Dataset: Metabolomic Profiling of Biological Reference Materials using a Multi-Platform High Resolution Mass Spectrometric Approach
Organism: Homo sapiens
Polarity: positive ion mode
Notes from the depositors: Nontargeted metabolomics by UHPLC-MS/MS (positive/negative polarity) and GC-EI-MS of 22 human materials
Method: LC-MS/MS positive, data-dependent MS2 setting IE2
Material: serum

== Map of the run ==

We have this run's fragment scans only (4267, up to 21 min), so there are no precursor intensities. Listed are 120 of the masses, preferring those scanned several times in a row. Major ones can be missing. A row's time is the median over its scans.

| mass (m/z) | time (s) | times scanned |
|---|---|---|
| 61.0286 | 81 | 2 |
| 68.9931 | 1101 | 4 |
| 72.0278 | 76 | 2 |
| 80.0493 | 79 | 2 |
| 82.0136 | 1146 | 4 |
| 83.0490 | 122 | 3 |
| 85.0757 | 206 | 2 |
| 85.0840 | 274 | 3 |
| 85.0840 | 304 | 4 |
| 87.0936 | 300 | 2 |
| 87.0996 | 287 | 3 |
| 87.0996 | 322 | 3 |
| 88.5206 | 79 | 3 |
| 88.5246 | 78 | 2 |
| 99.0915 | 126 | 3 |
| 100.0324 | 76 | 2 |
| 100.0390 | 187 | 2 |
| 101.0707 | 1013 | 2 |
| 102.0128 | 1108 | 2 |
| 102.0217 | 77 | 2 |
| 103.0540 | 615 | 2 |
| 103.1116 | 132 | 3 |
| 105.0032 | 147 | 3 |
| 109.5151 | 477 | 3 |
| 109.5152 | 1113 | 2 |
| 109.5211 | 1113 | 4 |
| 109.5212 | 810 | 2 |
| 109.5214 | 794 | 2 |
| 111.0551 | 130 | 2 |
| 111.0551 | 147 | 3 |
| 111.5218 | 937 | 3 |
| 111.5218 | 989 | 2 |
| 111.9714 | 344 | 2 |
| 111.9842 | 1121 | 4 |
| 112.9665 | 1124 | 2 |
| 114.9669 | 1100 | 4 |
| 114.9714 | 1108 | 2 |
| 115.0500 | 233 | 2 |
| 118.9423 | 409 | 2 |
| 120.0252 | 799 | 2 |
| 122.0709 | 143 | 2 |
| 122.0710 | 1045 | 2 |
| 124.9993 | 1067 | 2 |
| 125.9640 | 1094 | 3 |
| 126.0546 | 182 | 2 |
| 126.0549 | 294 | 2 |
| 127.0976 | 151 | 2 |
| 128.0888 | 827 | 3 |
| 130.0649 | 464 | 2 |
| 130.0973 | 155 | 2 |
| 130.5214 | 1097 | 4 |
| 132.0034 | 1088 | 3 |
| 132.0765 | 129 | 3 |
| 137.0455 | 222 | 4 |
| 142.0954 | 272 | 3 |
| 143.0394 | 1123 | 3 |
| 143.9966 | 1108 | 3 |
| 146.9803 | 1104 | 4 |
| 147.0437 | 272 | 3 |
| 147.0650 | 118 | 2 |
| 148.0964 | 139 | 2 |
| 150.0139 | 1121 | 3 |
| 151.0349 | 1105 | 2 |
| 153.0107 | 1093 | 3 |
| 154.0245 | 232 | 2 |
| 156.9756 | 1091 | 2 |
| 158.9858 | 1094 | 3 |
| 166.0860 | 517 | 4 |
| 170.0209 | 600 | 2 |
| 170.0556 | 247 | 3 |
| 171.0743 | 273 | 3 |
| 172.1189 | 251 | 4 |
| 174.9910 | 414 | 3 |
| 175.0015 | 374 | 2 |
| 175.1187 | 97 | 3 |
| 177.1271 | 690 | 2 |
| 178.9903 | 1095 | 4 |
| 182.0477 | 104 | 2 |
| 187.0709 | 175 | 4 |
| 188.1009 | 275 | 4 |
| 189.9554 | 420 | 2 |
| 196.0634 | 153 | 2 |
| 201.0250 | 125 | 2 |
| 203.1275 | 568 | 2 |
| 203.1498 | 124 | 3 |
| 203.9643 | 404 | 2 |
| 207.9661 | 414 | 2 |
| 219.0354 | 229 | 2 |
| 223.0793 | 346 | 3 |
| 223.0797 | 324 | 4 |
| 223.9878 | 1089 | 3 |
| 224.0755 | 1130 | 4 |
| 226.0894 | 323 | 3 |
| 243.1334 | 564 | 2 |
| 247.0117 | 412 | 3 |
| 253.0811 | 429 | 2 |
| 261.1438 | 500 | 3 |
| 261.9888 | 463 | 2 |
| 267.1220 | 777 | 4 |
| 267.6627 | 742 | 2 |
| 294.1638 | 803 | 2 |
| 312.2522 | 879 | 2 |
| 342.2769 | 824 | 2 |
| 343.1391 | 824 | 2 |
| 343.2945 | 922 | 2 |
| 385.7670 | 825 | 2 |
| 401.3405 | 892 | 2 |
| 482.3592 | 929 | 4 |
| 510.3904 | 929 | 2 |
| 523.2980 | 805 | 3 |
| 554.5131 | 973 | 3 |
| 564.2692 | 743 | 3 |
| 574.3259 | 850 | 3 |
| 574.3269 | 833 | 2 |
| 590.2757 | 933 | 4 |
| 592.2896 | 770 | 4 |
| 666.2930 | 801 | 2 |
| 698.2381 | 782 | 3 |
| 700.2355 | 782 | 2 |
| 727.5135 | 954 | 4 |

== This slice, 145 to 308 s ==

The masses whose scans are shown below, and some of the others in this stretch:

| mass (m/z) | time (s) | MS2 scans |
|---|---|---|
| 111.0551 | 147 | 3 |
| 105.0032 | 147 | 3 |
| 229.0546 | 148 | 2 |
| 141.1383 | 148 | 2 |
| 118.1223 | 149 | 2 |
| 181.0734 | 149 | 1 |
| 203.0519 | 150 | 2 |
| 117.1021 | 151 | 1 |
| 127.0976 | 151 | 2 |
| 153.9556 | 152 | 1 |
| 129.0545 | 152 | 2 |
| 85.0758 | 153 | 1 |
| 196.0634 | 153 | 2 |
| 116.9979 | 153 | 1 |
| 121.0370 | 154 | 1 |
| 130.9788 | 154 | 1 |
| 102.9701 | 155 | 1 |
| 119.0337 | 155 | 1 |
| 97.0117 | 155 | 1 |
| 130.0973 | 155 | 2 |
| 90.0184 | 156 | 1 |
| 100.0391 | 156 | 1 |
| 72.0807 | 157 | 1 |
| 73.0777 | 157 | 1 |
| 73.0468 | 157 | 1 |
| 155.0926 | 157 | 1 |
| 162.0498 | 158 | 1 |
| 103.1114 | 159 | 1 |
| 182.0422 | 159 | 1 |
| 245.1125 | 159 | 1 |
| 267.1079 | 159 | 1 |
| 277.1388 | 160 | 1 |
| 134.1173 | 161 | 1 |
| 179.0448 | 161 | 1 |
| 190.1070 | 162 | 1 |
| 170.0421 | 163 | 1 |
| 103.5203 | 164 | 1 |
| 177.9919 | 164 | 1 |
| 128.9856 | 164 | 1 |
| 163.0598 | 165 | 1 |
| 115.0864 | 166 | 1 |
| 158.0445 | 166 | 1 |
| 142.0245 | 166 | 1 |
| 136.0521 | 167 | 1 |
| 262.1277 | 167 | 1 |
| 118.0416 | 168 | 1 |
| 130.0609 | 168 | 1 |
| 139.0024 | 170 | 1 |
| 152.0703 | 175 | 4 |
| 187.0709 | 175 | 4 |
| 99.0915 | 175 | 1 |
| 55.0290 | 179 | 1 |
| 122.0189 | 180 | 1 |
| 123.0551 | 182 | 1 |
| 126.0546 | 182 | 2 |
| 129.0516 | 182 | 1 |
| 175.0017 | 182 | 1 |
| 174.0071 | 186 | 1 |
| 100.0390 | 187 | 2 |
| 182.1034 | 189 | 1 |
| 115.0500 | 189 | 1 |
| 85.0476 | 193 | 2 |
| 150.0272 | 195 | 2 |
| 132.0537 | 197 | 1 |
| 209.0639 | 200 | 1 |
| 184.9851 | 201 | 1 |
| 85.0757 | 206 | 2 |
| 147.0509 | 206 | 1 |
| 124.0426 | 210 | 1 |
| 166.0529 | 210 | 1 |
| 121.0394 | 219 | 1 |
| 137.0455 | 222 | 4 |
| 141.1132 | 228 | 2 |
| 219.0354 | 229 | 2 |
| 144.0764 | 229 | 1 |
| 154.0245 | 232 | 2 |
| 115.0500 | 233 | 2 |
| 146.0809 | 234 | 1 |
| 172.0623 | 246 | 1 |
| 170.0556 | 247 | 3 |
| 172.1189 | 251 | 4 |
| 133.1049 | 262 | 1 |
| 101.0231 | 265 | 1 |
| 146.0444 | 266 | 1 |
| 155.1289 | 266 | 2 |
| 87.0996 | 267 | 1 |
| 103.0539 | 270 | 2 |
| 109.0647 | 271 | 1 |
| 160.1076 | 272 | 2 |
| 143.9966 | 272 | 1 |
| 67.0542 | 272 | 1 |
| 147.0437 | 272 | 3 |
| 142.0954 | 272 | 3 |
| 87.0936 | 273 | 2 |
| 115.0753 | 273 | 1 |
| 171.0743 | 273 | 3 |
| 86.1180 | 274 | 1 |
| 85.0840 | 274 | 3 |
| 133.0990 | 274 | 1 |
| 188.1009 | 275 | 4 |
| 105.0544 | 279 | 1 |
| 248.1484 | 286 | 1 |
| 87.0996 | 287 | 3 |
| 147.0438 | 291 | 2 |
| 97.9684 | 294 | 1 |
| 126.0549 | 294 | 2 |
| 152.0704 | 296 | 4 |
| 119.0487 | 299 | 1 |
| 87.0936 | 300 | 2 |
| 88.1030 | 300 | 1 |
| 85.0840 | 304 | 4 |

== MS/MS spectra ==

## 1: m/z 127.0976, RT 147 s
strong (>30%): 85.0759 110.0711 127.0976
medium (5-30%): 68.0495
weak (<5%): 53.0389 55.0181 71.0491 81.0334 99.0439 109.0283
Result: Ion C5H11N4+, likely [M+H]+ of C5H10N4; structure open.
Possible structures for C5H10N4 [M+H]+ (probability):
  0.49 2-(3-cyanopropyl)guanidine, N#CCCCN=C(N)N
  0.04 5,6-dihydro-1H-pyridazine-2-carboximidamide, N=C(N)N1C=CCCN1
  0.47 other
Fragment ions:
  68.0495 = C4H6N+
  85.0759 = C4H9N2+
  110.0711 = C5H8N3+
  127.0976 = C5H11N4+ (precursor)

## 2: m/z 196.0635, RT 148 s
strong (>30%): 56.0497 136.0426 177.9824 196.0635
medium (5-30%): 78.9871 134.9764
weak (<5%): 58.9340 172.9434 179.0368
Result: Ion C6H14NO4S+, likely [M+H]+ of C6H13NO4S; structure open.
Possible structures for C6H13NO4S [M+H]+ (probability):
  0.43 methyl 2-amino-4-methylsulfonylbutanoate, COC(=O)C(N)CCS(C)(=O)=O
  0.57 other
Fragment ions:
  56.0497 = C3H6N+
  136.0426 = C4H10NO2S+
  196.0635 = C6H14NO4S+ (precursor)

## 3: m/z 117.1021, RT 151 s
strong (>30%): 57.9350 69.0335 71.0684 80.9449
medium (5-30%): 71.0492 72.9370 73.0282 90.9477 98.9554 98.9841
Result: Ion C5H13N2O+, likely [M+H]+ of C5H12N2O; structure open.

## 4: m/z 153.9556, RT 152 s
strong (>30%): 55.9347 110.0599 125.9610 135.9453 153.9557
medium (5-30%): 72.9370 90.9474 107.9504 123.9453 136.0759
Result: Reads as inorganic or metal-containing ion.

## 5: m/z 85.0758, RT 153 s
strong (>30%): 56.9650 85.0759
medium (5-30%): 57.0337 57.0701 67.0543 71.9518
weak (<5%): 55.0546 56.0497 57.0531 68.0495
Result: Best ion formula, uncertain: C4H9N2+.

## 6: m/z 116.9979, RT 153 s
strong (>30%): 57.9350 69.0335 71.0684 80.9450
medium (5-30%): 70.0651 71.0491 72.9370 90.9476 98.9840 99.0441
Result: No confident formula. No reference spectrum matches.

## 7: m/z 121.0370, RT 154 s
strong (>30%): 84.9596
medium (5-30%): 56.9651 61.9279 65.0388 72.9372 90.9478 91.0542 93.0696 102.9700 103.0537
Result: The ion is C4H6N2NaO+. This ion alone may not settle the call. Much of the strong signal is not assigned to this ion.

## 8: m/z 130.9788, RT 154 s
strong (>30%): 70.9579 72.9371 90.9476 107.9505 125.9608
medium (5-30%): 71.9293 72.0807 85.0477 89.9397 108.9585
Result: Reads as inorganic or metal-containing ion.

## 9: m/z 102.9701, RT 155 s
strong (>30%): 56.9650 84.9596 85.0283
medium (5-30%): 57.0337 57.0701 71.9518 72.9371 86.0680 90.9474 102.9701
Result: Reads as inorganic or metal-containing ion.

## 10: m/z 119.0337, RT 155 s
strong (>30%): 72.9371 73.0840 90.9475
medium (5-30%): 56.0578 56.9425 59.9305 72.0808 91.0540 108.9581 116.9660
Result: Ion C4H7O4+, likely [M+H]+ of C4H6O4; structure open. Much of the strong signal is not assigned to this ion.

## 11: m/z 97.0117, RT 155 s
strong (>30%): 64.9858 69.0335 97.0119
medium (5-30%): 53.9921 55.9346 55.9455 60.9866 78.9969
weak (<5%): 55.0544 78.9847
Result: Mass differences fit CH4O to 64.9858. No confident formula. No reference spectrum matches.

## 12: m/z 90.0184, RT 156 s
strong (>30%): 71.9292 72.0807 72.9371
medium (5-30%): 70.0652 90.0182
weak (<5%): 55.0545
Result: Best ion formula, uncertain: C2H4NO3+. Much of the strong signal is not assigned to this ion.

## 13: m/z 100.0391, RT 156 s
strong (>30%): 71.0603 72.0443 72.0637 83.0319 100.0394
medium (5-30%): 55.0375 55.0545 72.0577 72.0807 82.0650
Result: Ion C4H6NO2+, likely [M+H]+ of C4H5NO2; structure open.

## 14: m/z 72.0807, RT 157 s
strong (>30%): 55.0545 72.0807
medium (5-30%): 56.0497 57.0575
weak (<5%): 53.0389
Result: The ion is C4H10N+.
Fragment ions:
  55.0545 = C4H7+
  56.0497 = C3H6N+
  72.0807 = C4H10N+ (precursor)

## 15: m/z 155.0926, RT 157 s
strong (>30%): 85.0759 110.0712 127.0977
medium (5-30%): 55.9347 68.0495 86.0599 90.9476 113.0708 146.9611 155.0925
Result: Ion C6H11N4O+, likely [M+H]+ of C6H10N4O; structure open.
Fragment ions:
  68.0495 = C4H6N+
  85.0759 = C4H9N2+
  86.0599 = C4H8NO+
  110.0712 = C5H8N3+
  113.0708 = C5H9N2O+
  127.0977 = C5H11N4+
  155.0925 = C6H11N4O+ (precursor)

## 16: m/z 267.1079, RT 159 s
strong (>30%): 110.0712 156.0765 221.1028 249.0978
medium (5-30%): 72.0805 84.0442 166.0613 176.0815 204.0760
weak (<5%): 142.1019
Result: The ion is C11H15N4O4+.
Possible structures (probability):
  0.06 O=C1CCC(C(=O)NC(Cc2cnc[nH]2)C(=O)O)N1 as [M+H]+
  0.06 Glutamylhistidine, NC(CCC(=O)O)C(=O)NC(Cc1c[nH]cn1)C(=O)O as [M+H-H2O]+
  0.88 other
Fragment ions:
  72.0805 = C4H10N+
  84.0442 = C4H6NO+
  110.0712 = C5H8N3+
  156.0765 = C6H10N3O2+
  166.0613 = C7H8N3O2+
  176.0815 = C9H10N3O+
  204.0760 = C10H10N3O2+
  221.1028 = C10H13N4O2+
  249.0978 = C11H13N4O3+

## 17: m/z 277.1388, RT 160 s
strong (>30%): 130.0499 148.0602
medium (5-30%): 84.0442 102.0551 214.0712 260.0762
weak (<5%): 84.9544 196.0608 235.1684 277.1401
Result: The ion is C11H21N2O6+.
Fragment ions:
  84.0442 = C4H6NO+
  102.0551 = C4H8NO2+
  130.0499 = C5H8NO3+
  148.0602 = C5H10NO4+
  214.0712 = C9H12NO5+
  277.1401 = C11H21N2O6+ (precursor)

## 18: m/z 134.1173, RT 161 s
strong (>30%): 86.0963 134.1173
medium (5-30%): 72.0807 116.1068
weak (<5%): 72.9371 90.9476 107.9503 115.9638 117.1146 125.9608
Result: The ion is C6H16NO2+.
Fragment ions:
  72.0807 = C4H10N+
  86.0963 = C5H12N+
  116.1068 = C6H14NO+
  134.1173 = C6H16NO2+ (precursor)

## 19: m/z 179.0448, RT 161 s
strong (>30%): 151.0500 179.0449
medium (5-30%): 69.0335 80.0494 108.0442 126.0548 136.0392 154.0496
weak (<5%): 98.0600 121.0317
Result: The ion is C8H7N2O3+.
Possible structures (probability):
  0.15 4-(2,4-dioxo-1H-pyrimidin-5-yl)but-3-enoic acid, O=C(O)CC=Cc1c[nH]c(=O)[nH]c1=O as [M+H-H2O]+
  0.04 3-(2,4-dioxo-1H-pyrimidin-5-yl)-2-methylprop-2-enoic acid, CC(=Cc1c[nH]c(=O)[nH]c1=O)C(=O)O as [M+H-H2O]+
  0.03 5-(2-furanylmethylidene)imidazolidine-2,4-dione, O=C1NC(=O)C(=Cc2ccco2)N1 as [M+H]+
  0.78 other
Fragment ions:
  69.0335 = C4H5O+
  80.0494 = C5H6N+
  108.0442 = C6H6NO+
  136.0392 = C7H6NO2+
  151.0500 = C7H7N2O2+
  179.0449 = C8H7N2O3+ (precursor)

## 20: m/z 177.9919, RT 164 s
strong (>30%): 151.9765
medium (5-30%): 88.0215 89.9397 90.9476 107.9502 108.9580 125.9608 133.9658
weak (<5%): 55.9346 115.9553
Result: Reads as inorganic or metal-containing ion.

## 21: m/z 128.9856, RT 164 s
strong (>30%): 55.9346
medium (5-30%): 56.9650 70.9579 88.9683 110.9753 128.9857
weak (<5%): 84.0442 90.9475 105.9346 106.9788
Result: Reads as inorganic or metal-containing ion.

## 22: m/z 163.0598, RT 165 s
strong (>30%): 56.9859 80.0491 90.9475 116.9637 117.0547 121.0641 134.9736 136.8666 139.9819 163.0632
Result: Best ion formula, uncertain: C6H11O5+. This scan alone may not settle the call.

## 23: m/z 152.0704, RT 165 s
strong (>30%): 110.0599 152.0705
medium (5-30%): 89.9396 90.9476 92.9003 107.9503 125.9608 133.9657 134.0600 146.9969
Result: Ion C8H10NO2+, likely [M+H]+ of C8H9NO2; structure open.

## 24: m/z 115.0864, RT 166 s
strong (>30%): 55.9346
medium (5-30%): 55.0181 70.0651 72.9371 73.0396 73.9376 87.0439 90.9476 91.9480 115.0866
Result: Ion C5H11N2O+, likely [M+H]+ of C5H10N2O; structure open. Much of the strong signal is not assigned to this ion.

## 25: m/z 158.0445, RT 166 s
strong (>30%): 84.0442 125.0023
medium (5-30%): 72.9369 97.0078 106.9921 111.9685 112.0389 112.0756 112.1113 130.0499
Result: The ion is C6H8NO4+.
Possible structures (probability):
  0.18 2-amino-5-formyloxy-5-oxopentanoic acid, NC(CCC(=O)OC=O)C(=O)O as [M+H-H2O]+
  0.04 2-oxo-2-(5-oxopyrrolidin-2-yl)acetic acid, O=C1CCC(C(=O)C(=O)O)N1 as [M+H]+
  0.78 other
Fragment ions:
  84.0442 = C4H6NO+
  112.0389 = C5H6NO2+
  130.0499 = C5H8NO3+

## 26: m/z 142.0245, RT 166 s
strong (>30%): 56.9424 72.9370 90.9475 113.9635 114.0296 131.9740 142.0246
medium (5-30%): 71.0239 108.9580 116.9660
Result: Reads as inorganic or metal-containing ion.

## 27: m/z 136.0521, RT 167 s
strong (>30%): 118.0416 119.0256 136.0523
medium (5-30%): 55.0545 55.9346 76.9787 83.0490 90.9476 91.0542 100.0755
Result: Best ion formula, uncertain: C5H11ClNO+.
Possible structures for C5H10ClNO [M+H]+ (probability):
  0.15 5-aminopentanoyl chloride, NCCCCC(=O)Cl
  0.08 5-amino-1-chloropentan-2-one, NCCCC(=O)CCl
  0.04 2-aminopentanoyl chloride, CCCC(N)C(=O)Cl
  0.73 other
Fragment ions:
  55.0545 = C4H7+
  76.9787 = C2H2ClO+
  100.0755 = C5H10NO+
  118.0416 = C5H9ClN+
  119.0256 = C5H8ClO+
  136.0523 = C5H11ClNO+ (precursor)

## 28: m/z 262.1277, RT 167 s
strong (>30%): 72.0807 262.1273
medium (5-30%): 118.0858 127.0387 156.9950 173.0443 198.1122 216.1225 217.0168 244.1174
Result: Best ion formula, uncertain: C11H20NO6+. This scan alone may not settle the call.
Fragment ions:
  72.0807 = C4H10N+
  118.0858 = C5H12NO2+
  127.0387 = C6H7O3+
  173.0443 = C7H9O5+
  198.1122 = C10H16NO3+
  216.1225 = C10H18NO4+
  244.1174 = C11H18NO5+
  262.1273 = C11H20NO6+ (precursor)

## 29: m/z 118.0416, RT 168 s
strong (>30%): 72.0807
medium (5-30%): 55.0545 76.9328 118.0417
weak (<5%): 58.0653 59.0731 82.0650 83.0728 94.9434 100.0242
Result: Low-mass fragments fit 55.0545 C4H7+. No confident formula. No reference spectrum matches.

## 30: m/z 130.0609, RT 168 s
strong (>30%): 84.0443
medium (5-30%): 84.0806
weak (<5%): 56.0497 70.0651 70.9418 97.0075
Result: The ion is C4H8N3O2+.

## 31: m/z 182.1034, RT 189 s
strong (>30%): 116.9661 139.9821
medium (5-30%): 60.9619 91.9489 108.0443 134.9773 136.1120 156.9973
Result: Low-mass fragments fit 136.1120 C9H14N+, 108.0443 C6H6NO+. No confident formula. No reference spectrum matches.

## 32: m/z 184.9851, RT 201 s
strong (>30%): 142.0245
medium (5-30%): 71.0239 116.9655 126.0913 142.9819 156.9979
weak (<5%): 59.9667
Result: No confident formula. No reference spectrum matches.

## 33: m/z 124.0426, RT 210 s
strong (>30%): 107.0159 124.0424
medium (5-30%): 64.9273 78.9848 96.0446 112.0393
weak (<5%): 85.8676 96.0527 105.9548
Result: The ion is C3H10NO2S+.
Fragment ions:
  78.9848 = CH3O2S+
  107.0159 = C3H7O2S+
  124.0424 = C3H10NO2S+ (precursor)

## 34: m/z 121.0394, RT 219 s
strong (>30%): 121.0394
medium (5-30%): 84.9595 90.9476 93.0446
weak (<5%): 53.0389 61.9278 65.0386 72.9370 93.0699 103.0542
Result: The ion is C6H5N2O+.
Fragment ions:
  53.0389 = C4H5+
  65.0386 = C5H5+
  93.0446 = C5H5N2+
  121.0394 = C6H5N2O+ (precursor)

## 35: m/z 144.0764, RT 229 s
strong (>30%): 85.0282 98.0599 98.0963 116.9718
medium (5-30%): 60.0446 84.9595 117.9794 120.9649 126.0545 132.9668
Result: Best ion formula, uncertain: C5H10N3O2+.

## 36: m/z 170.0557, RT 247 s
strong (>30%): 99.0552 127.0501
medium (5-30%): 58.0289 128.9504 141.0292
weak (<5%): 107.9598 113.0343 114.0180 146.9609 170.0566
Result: Ion C6H8N3O3+, likely [M+H]+ of C6H7N3O3; structure open.
Fragment ions:
  58.0289 = C2H4NO+
  99.0552 = C4H7N2O+
  113.0343 = C4H5N2O2+
  127.0501 = C5H7N2O2+
  141.0292 = C5H5N2O3+
  170.0566 = C6H8N3O3+ (precursor)

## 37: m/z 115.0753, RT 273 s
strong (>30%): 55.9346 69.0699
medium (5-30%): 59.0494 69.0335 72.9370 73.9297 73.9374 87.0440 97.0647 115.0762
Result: Ion C6H11O2+, likely [M+H]+ of C6H10O2; structure open.

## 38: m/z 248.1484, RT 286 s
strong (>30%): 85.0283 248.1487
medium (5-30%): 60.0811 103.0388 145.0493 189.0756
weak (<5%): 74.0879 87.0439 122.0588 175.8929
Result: CAR 4:0;O, C11H21NO5, [M+H]+; acylcarnitine by its class-specific fragments. The places of the oxygens and of any double bond are not determined.
Fragment ions:
  60.0811 = C3H10N+
  85.0283 = C4H5O2+
  87.0439 = C4H7O2+
  103.0388 = C4H7O3+
  145.0493 = C6H9O4+
  189.0756 = C8H13O5+
  248.1487 = C11H22NO5+ (precursor)

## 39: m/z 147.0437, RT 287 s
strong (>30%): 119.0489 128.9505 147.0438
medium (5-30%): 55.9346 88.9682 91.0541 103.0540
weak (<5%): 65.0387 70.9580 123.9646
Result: The ion is C9H7O2+.
Fragment ions:
  91.0541 = C7H7+
  103.0540 = C8H7+
  119.0489 = C8H7O+
  147.0438 = C9H7O2+ (precursor)

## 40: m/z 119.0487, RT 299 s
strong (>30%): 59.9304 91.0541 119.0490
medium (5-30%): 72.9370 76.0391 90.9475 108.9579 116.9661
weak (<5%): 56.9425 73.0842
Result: The ion is C8H7O+.
Fragment ions:
  91.0541 = C7H7+
  119.0490 = C8H7O+ (precursor)

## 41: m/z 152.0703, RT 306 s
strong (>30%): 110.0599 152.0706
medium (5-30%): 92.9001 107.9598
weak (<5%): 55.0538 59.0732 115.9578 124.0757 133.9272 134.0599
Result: The ion is C8H10NO2+.
Fragment ions:
  110.0599 = C6H8NO+
  124.0757 = C7H10NO+
  134.0599 = C8H8NO+
  152.0706 = C8H10NO2+ (precursor)

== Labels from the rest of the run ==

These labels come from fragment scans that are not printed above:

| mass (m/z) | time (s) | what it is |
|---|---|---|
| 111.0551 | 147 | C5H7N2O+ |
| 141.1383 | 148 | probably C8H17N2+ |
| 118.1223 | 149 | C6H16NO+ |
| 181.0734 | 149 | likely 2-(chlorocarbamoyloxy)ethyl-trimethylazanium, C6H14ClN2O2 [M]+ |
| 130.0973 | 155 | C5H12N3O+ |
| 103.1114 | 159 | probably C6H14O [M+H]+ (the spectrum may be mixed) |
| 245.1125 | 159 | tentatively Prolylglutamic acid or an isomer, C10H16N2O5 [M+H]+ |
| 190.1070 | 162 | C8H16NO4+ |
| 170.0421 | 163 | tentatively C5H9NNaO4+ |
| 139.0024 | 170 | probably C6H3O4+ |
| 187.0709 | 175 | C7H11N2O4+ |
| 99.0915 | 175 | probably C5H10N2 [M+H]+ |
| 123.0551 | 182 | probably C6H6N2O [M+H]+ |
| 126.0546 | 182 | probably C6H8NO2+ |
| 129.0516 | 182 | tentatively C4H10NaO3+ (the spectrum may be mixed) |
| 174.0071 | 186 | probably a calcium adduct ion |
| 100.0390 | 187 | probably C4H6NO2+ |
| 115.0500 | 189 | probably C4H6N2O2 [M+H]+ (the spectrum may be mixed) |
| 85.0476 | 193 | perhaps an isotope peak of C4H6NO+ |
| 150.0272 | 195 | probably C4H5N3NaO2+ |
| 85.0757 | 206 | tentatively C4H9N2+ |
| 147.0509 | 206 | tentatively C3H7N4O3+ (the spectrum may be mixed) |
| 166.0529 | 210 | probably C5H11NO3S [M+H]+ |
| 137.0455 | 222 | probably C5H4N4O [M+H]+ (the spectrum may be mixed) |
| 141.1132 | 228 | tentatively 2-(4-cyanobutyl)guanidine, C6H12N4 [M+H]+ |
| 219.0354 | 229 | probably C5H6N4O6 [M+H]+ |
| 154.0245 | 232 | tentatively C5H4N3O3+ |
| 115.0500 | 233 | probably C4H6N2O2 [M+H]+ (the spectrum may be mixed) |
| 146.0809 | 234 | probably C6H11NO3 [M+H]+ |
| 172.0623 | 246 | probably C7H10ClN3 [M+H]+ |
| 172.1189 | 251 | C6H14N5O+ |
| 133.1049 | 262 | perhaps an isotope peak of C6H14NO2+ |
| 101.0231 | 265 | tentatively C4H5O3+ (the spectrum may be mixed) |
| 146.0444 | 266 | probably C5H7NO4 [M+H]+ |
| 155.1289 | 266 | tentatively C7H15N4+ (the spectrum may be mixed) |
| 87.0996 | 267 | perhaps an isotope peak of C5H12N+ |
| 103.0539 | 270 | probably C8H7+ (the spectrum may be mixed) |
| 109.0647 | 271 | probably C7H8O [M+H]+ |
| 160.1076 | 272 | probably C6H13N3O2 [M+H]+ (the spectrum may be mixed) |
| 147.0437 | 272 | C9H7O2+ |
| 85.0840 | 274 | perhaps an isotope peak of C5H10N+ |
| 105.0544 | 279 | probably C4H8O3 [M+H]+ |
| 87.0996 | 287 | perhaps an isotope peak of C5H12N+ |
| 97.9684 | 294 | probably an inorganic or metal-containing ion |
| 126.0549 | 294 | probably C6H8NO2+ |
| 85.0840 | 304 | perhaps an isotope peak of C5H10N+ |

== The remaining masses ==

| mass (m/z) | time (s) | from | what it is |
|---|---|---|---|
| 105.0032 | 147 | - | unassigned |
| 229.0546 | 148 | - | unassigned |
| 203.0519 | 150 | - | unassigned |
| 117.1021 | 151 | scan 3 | probably C5H12N2O [M+H]+ |
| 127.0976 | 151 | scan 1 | probably C5H10N4 [M+H]+ |
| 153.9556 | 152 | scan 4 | probably an inorganic or metal-containing ion |
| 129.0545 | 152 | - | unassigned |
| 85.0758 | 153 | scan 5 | tentatively C4H9N2+ |
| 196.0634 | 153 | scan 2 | probably C6H13NO4S [M+H]+ |
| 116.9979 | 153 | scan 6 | unassigned |
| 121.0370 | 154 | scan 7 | probably C4H6N2NaO+ (the spectrum may be mixed) |
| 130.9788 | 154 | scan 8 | probably an inorganic or metal-containing ion |
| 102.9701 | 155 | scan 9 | probably an inorganic or metal-containing ion |
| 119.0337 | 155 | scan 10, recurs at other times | probably C4H6O4 [M+H]+ (the spectrum may be mixed) (perhaps background, or a peak's tail) |
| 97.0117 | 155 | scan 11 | unassigned |
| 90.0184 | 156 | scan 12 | tentatively C2H4NO3+ (the spectrum may be mixed) |
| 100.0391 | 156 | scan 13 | probably C4H5NO2 [M+H]+ |
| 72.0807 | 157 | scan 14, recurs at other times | C4H10N+ (perhaps background, or a peak's tail) |
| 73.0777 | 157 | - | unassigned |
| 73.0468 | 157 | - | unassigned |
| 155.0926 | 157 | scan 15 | probably C6H10N4O [M+H]+ |
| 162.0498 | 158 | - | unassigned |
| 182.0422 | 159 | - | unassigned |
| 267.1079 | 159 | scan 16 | C11H15N4O4+ |
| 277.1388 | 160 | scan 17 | C11H21N2O6+ |
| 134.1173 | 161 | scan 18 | C6H16NO2+ |
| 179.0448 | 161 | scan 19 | C8H7N2O3+ |
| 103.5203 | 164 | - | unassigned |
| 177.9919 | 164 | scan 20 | probably an inorganic or metal-containing ion |
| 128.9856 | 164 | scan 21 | probably an inorganic or metal-containing ion |
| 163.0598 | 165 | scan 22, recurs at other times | tentatively C6H11O5+ (perhaps background, or a peak's tail) |
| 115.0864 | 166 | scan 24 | probably C5H10N2O [M+H]+ (the spectrum may be mixed) |
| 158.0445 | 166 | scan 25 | C6H8NO4+ |
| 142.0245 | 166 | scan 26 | probably an inorganic or metal-containing ion |
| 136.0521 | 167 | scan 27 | tentatively C5H11ClNO+ |
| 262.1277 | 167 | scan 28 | tentatively C11H20NO6+ |
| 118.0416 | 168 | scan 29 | unassigned |
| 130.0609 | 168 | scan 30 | probably C4H8N3O2+ |
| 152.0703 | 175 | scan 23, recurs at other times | probably C8H9NO2 [M+H]+ (perhaps background, or a peak's tail) |
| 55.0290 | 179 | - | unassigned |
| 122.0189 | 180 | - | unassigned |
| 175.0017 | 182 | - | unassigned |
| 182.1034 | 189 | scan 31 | unassigned |
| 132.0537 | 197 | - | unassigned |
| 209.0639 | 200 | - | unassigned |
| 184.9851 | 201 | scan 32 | unassigned |
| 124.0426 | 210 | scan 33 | C3H10NO2S+ |
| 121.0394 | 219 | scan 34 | C6H5N2O+ |
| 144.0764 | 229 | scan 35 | tentatively C5H10N3O2+ |
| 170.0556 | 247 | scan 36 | probably C6H7N3O3 [M+H]+ |
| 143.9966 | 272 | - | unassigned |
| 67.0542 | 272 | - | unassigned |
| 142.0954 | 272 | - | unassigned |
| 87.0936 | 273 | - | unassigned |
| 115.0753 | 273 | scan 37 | probably C6H10O2 [M+H]+ |
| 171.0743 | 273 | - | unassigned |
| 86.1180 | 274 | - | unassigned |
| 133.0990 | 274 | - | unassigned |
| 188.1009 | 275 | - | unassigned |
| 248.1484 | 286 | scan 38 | CAR 4:0;O, C11H21NO5 [M+H]+ |
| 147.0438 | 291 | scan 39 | C9H7O2+ |
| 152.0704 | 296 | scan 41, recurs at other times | C8H10NO2+ (perhaps background, or a peak's tail) |
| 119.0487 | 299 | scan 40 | C8H7O+ |
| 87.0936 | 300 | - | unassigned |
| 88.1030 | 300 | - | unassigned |